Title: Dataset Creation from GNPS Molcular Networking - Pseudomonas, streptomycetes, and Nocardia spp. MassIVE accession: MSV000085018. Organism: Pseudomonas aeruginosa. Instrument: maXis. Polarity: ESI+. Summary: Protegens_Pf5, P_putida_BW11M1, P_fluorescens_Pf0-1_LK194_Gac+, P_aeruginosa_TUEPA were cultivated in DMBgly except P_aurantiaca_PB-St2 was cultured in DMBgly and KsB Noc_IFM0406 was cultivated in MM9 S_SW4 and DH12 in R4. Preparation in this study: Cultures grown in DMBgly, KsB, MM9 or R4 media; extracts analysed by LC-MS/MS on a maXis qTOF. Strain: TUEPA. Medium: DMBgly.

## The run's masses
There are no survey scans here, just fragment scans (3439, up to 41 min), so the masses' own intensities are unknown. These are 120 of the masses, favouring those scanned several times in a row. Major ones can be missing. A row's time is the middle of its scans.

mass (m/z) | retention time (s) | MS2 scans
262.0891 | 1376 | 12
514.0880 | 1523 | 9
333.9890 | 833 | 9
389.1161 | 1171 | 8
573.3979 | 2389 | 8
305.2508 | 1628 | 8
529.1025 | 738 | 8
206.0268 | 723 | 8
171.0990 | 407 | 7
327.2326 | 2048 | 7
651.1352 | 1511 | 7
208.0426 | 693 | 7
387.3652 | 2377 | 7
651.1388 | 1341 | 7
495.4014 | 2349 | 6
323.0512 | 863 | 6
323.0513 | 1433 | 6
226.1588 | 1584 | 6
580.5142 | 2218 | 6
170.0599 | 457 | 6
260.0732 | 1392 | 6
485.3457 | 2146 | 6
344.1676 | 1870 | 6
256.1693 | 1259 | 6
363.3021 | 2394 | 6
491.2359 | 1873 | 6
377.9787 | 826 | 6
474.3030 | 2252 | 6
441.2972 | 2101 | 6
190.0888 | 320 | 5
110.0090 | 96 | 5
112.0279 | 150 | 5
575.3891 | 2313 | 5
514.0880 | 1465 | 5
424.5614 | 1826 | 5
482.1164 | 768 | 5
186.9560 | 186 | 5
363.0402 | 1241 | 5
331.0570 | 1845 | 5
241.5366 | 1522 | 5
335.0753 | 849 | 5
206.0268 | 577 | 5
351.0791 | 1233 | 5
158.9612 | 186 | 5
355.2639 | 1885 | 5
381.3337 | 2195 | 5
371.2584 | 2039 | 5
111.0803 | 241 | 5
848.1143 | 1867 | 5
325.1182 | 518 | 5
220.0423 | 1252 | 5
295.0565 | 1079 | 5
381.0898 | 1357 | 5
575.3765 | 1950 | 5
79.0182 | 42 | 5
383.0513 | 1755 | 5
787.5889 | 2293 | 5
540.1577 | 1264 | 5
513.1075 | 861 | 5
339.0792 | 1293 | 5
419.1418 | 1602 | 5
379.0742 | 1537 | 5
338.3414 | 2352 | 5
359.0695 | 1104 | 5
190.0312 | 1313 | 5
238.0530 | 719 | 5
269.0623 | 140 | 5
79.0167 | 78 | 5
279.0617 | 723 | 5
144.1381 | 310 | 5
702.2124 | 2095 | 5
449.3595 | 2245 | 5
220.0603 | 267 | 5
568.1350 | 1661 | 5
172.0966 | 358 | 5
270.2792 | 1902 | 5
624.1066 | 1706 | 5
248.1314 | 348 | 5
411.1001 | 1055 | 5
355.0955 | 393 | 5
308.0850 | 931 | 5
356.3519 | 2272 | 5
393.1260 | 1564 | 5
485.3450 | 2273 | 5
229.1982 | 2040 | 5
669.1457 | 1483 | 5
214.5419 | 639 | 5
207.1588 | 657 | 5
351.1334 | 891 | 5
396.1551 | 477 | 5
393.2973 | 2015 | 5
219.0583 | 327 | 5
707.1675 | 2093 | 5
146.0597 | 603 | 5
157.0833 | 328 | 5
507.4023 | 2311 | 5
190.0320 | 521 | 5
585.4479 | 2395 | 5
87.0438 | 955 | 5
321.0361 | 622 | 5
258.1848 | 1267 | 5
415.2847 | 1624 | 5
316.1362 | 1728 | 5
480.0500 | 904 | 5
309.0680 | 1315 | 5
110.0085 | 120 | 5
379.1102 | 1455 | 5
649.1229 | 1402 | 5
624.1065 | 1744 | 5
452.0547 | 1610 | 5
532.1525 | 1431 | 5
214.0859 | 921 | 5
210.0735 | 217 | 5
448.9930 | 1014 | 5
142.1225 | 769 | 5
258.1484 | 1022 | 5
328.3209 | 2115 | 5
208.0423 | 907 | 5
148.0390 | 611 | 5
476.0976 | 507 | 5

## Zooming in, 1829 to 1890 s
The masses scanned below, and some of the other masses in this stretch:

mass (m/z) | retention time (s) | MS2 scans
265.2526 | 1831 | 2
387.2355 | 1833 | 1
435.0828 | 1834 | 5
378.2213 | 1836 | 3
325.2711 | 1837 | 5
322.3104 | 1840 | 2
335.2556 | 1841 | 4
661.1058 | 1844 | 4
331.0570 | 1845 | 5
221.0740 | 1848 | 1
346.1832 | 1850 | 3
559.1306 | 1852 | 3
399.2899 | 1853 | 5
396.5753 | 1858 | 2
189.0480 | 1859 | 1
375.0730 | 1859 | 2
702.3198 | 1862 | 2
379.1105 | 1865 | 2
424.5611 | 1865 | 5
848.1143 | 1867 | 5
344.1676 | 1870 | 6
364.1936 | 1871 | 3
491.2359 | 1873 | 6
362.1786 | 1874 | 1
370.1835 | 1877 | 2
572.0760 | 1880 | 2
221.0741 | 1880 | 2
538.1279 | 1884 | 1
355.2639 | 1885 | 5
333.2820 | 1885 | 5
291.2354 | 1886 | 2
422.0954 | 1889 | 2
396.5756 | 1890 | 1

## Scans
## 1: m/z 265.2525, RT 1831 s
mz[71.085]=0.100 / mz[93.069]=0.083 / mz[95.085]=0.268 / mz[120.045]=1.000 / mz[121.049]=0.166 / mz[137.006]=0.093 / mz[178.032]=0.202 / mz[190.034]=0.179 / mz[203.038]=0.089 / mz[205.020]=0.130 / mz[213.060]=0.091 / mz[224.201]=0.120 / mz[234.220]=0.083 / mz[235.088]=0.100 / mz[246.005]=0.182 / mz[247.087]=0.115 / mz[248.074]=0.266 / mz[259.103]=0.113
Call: The ion is C18H33O+. This scan alone may not settle the call. Much of the strong signal is not assigned to this ion.

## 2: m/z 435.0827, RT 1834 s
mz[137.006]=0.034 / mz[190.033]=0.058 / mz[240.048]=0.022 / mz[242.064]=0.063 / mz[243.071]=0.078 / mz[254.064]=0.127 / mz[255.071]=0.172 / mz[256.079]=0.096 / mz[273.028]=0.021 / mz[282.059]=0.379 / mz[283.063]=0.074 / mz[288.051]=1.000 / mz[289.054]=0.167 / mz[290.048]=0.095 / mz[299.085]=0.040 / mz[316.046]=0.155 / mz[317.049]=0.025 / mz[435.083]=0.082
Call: Formula candidates: C17H20N2NaO8S+, score 0.08. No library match.

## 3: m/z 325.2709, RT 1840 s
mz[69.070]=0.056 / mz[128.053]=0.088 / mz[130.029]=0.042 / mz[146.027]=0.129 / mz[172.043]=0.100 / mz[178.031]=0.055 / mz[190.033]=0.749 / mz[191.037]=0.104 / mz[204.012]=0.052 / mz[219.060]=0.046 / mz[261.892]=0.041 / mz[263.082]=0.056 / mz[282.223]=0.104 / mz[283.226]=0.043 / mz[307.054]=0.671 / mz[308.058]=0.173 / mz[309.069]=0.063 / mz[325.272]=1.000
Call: The ion is C18H38NaO3+. This ion alone may not settle the call. Much of the strong signal is not assigned to this ion.

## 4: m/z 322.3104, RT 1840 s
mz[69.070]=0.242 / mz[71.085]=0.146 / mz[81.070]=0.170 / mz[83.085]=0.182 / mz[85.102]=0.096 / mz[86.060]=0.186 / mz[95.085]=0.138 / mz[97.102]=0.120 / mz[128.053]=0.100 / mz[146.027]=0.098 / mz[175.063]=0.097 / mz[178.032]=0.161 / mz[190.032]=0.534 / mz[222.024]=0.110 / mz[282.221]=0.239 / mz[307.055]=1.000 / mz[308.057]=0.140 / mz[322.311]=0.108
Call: The ion is C21H40NO+. This scan alone may not settle the call. Much of the strong signal is not assigned to this ion.

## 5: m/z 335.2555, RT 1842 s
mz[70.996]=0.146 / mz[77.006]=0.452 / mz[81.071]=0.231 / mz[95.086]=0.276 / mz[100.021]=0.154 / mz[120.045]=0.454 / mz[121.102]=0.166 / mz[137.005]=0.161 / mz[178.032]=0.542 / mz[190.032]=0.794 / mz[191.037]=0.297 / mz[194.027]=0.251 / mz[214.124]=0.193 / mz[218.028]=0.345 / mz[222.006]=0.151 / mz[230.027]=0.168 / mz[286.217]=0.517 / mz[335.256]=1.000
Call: By mass alone: 95.086 C7H11+. Formula: undetermined. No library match.

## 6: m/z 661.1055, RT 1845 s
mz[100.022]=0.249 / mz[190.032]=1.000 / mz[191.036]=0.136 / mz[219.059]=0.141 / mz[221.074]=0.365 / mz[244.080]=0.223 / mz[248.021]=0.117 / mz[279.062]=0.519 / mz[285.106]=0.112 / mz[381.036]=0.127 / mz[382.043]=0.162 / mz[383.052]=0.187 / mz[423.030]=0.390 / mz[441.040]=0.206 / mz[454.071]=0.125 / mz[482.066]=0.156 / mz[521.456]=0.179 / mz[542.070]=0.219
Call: Formula candidates: C33H22N2NaO12+, score 0.38. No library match.

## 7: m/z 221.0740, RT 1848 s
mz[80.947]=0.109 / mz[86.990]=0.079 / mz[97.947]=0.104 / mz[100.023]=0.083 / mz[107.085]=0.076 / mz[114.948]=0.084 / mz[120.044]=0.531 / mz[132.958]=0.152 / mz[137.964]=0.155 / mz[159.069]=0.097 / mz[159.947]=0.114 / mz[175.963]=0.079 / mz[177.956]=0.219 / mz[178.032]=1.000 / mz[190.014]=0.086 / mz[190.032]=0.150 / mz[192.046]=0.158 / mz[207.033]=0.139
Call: Formula: undetermined. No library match.

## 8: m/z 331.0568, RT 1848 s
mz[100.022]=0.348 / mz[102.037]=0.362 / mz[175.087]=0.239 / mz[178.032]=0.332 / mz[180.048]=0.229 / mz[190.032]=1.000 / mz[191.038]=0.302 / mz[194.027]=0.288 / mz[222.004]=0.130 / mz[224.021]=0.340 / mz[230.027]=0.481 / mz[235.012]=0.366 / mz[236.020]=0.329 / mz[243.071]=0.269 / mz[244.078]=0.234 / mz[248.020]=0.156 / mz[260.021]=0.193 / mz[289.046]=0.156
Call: Formula candidates: C10H16N2NaO7S+, score 0.44; C16H15N2O2S2+, score 0.16. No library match.

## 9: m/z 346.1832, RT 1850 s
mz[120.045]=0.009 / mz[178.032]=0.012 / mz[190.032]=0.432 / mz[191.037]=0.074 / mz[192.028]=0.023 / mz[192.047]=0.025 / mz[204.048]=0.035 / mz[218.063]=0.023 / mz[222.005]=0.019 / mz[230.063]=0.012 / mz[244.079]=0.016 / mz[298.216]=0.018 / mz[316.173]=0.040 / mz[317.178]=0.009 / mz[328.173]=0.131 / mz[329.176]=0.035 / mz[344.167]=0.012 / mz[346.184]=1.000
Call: Likely formula C20H27NO2S ([M+H]+, ion C20H28NO2S+).
Annotated peaks: 204.048 C11H10NOS+; 218.063 C12H12NOS+; 298.216 C20H28NO+ (OS lost); 316.173 C19H26NOS+ (CH2O lost); 328.173 C20H26NOS+ (H2O lost); 346.184 precursor

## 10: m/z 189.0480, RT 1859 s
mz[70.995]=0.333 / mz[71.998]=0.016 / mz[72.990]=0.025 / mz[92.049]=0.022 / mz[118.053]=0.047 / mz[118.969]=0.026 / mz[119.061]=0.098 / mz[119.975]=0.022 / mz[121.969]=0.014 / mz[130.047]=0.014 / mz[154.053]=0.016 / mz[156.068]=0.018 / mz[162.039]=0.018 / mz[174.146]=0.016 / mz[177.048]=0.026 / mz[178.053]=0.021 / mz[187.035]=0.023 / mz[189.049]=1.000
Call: Best ion formula, uncertain: C10H9N2S+.
Annotated peaks: 70.995 C3H3S+; 92.049 C6H6N+ (C4H3NS lost); 118.053 C7H6N2+•; 119.061 C7H7N2+ (C3H2S lost); 189.049 precursor

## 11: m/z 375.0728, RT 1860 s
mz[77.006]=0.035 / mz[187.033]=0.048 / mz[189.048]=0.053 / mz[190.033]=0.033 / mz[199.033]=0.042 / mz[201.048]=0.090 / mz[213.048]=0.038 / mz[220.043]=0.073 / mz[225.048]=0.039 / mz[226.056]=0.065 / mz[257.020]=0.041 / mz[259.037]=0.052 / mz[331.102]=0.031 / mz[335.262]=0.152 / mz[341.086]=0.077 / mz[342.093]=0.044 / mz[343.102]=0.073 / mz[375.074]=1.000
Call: Losses from the precursor: H2S to 341.086. Formula: undetermined. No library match.

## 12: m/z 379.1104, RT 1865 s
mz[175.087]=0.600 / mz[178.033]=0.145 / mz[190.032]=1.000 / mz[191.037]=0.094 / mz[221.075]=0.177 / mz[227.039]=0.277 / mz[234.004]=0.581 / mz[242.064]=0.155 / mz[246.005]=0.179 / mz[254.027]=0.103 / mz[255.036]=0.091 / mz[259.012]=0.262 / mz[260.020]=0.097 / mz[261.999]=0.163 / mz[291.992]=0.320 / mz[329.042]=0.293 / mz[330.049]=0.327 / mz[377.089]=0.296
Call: Probably not a sample metabolite as such: iron adduct ion, FeC14H29NO5S+.

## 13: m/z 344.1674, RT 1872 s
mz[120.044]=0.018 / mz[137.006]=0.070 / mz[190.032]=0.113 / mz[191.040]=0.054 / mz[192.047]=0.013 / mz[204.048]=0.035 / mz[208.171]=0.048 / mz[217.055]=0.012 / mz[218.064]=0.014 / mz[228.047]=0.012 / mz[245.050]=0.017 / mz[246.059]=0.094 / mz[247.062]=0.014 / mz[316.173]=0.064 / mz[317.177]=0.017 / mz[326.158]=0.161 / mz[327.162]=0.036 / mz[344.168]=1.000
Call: Losses from the precursor: H2O to 326.158, CO to 316.173. Formula candidates: C14H27NNaO7+, score 0.61; C20H26NO2S+, score 0.37. Top candidate: [M+Na]+ of C14H27NO7. If C14H27NNaO7+: fragments: 326.158 C14H25NNaO6+, 316.173 C13H27NNaO6+, 246.059 C7H13NNaO7+, 228.047 C7H11NNaO6+, 218.064 C6H13NNaO6+, 208.171 C13H22NO+, 204.048 C5H11NNaO6+, 120.044 C7H6NO+. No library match.

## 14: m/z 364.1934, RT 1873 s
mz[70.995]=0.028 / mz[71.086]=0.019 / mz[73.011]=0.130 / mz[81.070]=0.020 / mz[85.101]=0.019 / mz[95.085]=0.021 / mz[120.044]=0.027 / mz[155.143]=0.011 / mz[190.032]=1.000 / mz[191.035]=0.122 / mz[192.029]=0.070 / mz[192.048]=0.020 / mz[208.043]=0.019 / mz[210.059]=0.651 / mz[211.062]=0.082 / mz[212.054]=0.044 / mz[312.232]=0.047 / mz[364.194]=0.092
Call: Formula candidates: C20H30NO3S+, score 0.37. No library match.

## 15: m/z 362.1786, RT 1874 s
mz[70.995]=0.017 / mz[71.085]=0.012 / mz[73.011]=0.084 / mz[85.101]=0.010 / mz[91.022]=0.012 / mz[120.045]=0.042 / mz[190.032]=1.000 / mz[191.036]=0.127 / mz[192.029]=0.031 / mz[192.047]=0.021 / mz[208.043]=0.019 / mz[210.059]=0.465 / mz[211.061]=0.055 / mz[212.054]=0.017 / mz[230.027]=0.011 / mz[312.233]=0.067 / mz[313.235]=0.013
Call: Formula candidates: C20H28NO3S+, score 0.18. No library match.

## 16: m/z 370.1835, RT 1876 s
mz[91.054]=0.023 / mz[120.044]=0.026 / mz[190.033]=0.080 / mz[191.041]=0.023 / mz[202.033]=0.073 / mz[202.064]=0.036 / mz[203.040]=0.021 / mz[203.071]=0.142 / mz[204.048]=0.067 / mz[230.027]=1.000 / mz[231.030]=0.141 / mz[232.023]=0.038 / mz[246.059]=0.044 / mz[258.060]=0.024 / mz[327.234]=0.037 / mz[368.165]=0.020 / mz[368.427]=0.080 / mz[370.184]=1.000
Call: Best ion formula, uncertain: C22H28NO2S+.
Annotated peaks: 202.033 C11H8NOS+; 204.048 C11H10NOS+; 230.027 C12H8NO2S+; 246.059 C13H12NO2S+; 370.184 precursor

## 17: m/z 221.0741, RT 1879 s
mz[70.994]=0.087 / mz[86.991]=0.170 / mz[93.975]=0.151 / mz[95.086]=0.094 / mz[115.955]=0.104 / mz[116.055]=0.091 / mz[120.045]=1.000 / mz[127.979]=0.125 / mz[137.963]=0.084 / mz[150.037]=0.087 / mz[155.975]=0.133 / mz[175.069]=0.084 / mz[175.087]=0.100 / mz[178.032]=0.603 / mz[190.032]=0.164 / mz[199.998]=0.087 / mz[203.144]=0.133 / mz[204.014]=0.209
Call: Best ion formula, uncertain: C11H13N2OS+.
Annotated peaks: 70.994 C3H3S+; 86.991 C3H3OS+; 93.975 C4NS+; 95.086 C7H11+; 120.045 C7H6NO+; 150.037 C8H8NS+ (C3H5NO lost); 175.087 C10H11N2O+ (CH2S lost); 178.032 C9H8NOS+ (C2H5N lost)
Possible structures for C11H12N2OS [M+H]+ (probability): 2-[4-(1-aminoethenyl)-4,5-dihydro-1,3-thiazol-2-yl]phenol, C=C(N)C1CSC(c2ccccc2O)=N1 (0.11); something else (0.89)

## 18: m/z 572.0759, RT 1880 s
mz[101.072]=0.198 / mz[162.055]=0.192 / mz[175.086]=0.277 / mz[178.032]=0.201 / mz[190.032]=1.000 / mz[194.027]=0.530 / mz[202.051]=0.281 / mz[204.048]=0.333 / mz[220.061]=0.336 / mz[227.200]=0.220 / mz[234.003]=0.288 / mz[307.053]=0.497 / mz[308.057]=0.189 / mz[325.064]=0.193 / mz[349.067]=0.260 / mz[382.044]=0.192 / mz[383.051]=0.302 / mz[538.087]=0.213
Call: By mass alone: 101.072 C4H9N2O+. Formula: undetermined. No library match.

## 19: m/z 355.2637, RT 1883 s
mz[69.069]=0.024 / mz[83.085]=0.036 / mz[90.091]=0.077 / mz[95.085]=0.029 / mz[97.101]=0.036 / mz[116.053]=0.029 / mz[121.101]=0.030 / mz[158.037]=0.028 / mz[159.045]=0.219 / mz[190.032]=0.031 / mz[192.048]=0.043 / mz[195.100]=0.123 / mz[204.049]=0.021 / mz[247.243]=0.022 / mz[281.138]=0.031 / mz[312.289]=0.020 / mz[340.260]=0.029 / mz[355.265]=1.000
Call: By mass alone: 121.101 C9H13+, 97.101 C7H13+, 95.085 C7H11+, 90.091 C4H12NO+, 83.085 C6H11+, 69.069 C5H9+. Formula: undetermined. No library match.

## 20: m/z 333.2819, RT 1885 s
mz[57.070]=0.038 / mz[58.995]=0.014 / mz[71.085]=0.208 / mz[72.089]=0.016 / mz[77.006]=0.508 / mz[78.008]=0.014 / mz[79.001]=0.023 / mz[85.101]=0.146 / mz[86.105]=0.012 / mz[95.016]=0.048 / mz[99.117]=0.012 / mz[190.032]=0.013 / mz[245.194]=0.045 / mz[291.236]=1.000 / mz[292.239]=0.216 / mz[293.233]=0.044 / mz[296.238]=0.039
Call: Losses from the precursor: C3H6 to 291.236. By mass alone: 85.101 C6H13+, 71.085 C5H11+. Formula candidates: C19H41O2S+, score 0.30. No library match.

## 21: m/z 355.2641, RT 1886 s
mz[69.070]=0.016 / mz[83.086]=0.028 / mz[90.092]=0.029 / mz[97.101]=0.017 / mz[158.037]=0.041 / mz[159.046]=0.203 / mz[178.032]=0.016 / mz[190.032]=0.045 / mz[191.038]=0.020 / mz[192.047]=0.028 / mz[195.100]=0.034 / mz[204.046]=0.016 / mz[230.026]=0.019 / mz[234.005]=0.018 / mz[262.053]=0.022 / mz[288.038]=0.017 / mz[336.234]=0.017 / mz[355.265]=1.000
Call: By mass alone: 97.101 C7H13+, 90.092 C4H12NO+, 83.086 C6H11+, 69.070 C5H9+. Formula: undetermined. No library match.

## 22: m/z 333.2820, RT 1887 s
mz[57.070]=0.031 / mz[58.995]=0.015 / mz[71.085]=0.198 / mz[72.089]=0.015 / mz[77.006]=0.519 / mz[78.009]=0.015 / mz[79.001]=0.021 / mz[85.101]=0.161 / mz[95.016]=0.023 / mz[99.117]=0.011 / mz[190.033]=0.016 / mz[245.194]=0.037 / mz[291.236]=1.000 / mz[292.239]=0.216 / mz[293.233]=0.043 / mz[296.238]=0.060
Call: Losses from the precursor: C3H6 to 291.236. By mass alone: 85.101 C6H13+, 71.085 C5H11+. Formula candidates: C19H41O2S+, score 0.18. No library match.

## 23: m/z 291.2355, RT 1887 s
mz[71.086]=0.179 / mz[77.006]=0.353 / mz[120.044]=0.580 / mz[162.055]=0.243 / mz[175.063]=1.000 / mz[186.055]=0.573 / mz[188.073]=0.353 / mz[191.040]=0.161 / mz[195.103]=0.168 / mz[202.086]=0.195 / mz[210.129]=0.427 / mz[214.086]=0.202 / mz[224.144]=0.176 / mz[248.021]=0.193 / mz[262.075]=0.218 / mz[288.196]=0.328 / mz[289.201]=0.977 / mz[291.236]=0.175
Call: Best ion formula, uncertain: C16H35O2S+. This scan alone may not settle the call. Much of the strong signal is not assigned to this ion.

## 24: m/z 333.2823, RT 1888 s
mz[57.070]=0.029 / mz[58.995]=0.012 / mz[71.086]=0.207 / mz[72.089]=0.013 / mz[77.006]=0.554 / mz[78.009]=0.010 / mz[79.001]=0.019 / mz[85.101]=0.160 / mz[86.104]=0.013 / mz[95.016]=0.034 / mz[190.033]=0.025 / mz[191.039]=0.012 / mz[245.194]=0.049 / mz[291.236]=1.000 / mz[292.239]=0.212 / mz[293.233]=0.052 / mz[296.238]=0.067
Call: Losses from the precursor: C3H6 to 291.236. By mass alone: 85.101 C6H13+, 71.086 C5H11+. Formula candidates: C19H41O2S+, score 0.11. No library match.

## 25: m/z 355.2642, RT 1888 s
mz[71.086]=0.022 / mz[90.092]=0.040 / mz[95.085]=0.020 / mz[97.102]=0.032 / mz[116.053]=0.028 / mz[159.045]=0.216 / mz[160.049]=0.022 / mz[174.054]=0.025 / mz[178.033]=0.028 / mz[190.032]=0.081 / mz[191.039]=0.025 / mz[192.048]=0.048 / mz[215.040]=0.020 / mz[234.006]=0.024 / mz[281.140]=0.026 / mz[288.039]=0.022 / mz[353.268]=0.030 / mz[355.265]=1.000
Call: By mass alone: 97.102 C7H13+, 95.085 C7H11+, 90.092 C4H12NO+, 71.086 C5H11+. Formula: undetermined. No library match.

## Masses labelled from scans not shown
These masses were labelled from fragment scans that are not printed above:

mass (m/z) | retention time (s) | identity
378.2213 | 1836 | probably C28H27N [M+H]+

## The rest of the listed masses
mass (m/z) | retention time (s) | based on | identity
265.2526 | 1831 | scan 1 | probably C18H33O+ (the spectrum may be mixed)
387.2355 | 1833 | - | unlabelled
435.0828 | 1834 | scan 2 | unlabelled
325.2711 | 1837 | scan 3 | probably C18H38NaO3+ (the spectrum may be mixed)
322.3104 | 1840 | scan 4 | probably C21H40NO+ (the spectrum may be mixed)
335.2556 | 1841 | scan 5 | unlabelled
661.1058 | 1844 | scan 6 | unlabelled
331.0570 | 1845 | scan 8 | unlabelled
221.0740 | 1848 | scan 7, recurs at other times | unlabelled (perhaps background, or a peak's tail)
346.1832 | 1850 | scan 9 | probably C20H27NO2S [M+H]+
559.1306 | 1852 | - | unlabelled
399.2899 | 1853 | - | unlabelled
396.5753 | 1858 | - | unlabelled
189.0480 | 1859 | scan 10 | tentatively C10H9N2S+
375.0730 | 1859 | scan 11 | unlabelled
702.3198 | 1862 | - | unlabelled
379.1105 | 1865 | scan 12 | probably an iron adduct ion
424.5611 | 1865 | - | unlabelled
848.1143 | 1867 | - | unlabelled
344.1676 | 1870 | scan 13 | unlabelled
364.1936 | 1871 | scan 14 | unlabelled
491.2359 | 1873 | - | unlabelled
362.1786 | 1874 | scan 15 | unlabelled
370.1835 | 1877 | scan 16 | tentatively C22H28NO2S+
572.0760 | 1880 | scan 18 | unlabelled
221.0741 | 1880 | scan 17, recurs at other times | tentatively C11H13N2OS+ (perhaps background, or a peak's tail)
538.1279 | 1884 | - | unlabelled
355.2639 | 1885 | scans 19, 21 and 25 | unlabelled
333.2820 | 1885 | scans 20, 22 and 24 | unlabelled
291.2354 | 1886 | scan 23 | tentatively C16H35O2S+ (the spectrum may be mixed)
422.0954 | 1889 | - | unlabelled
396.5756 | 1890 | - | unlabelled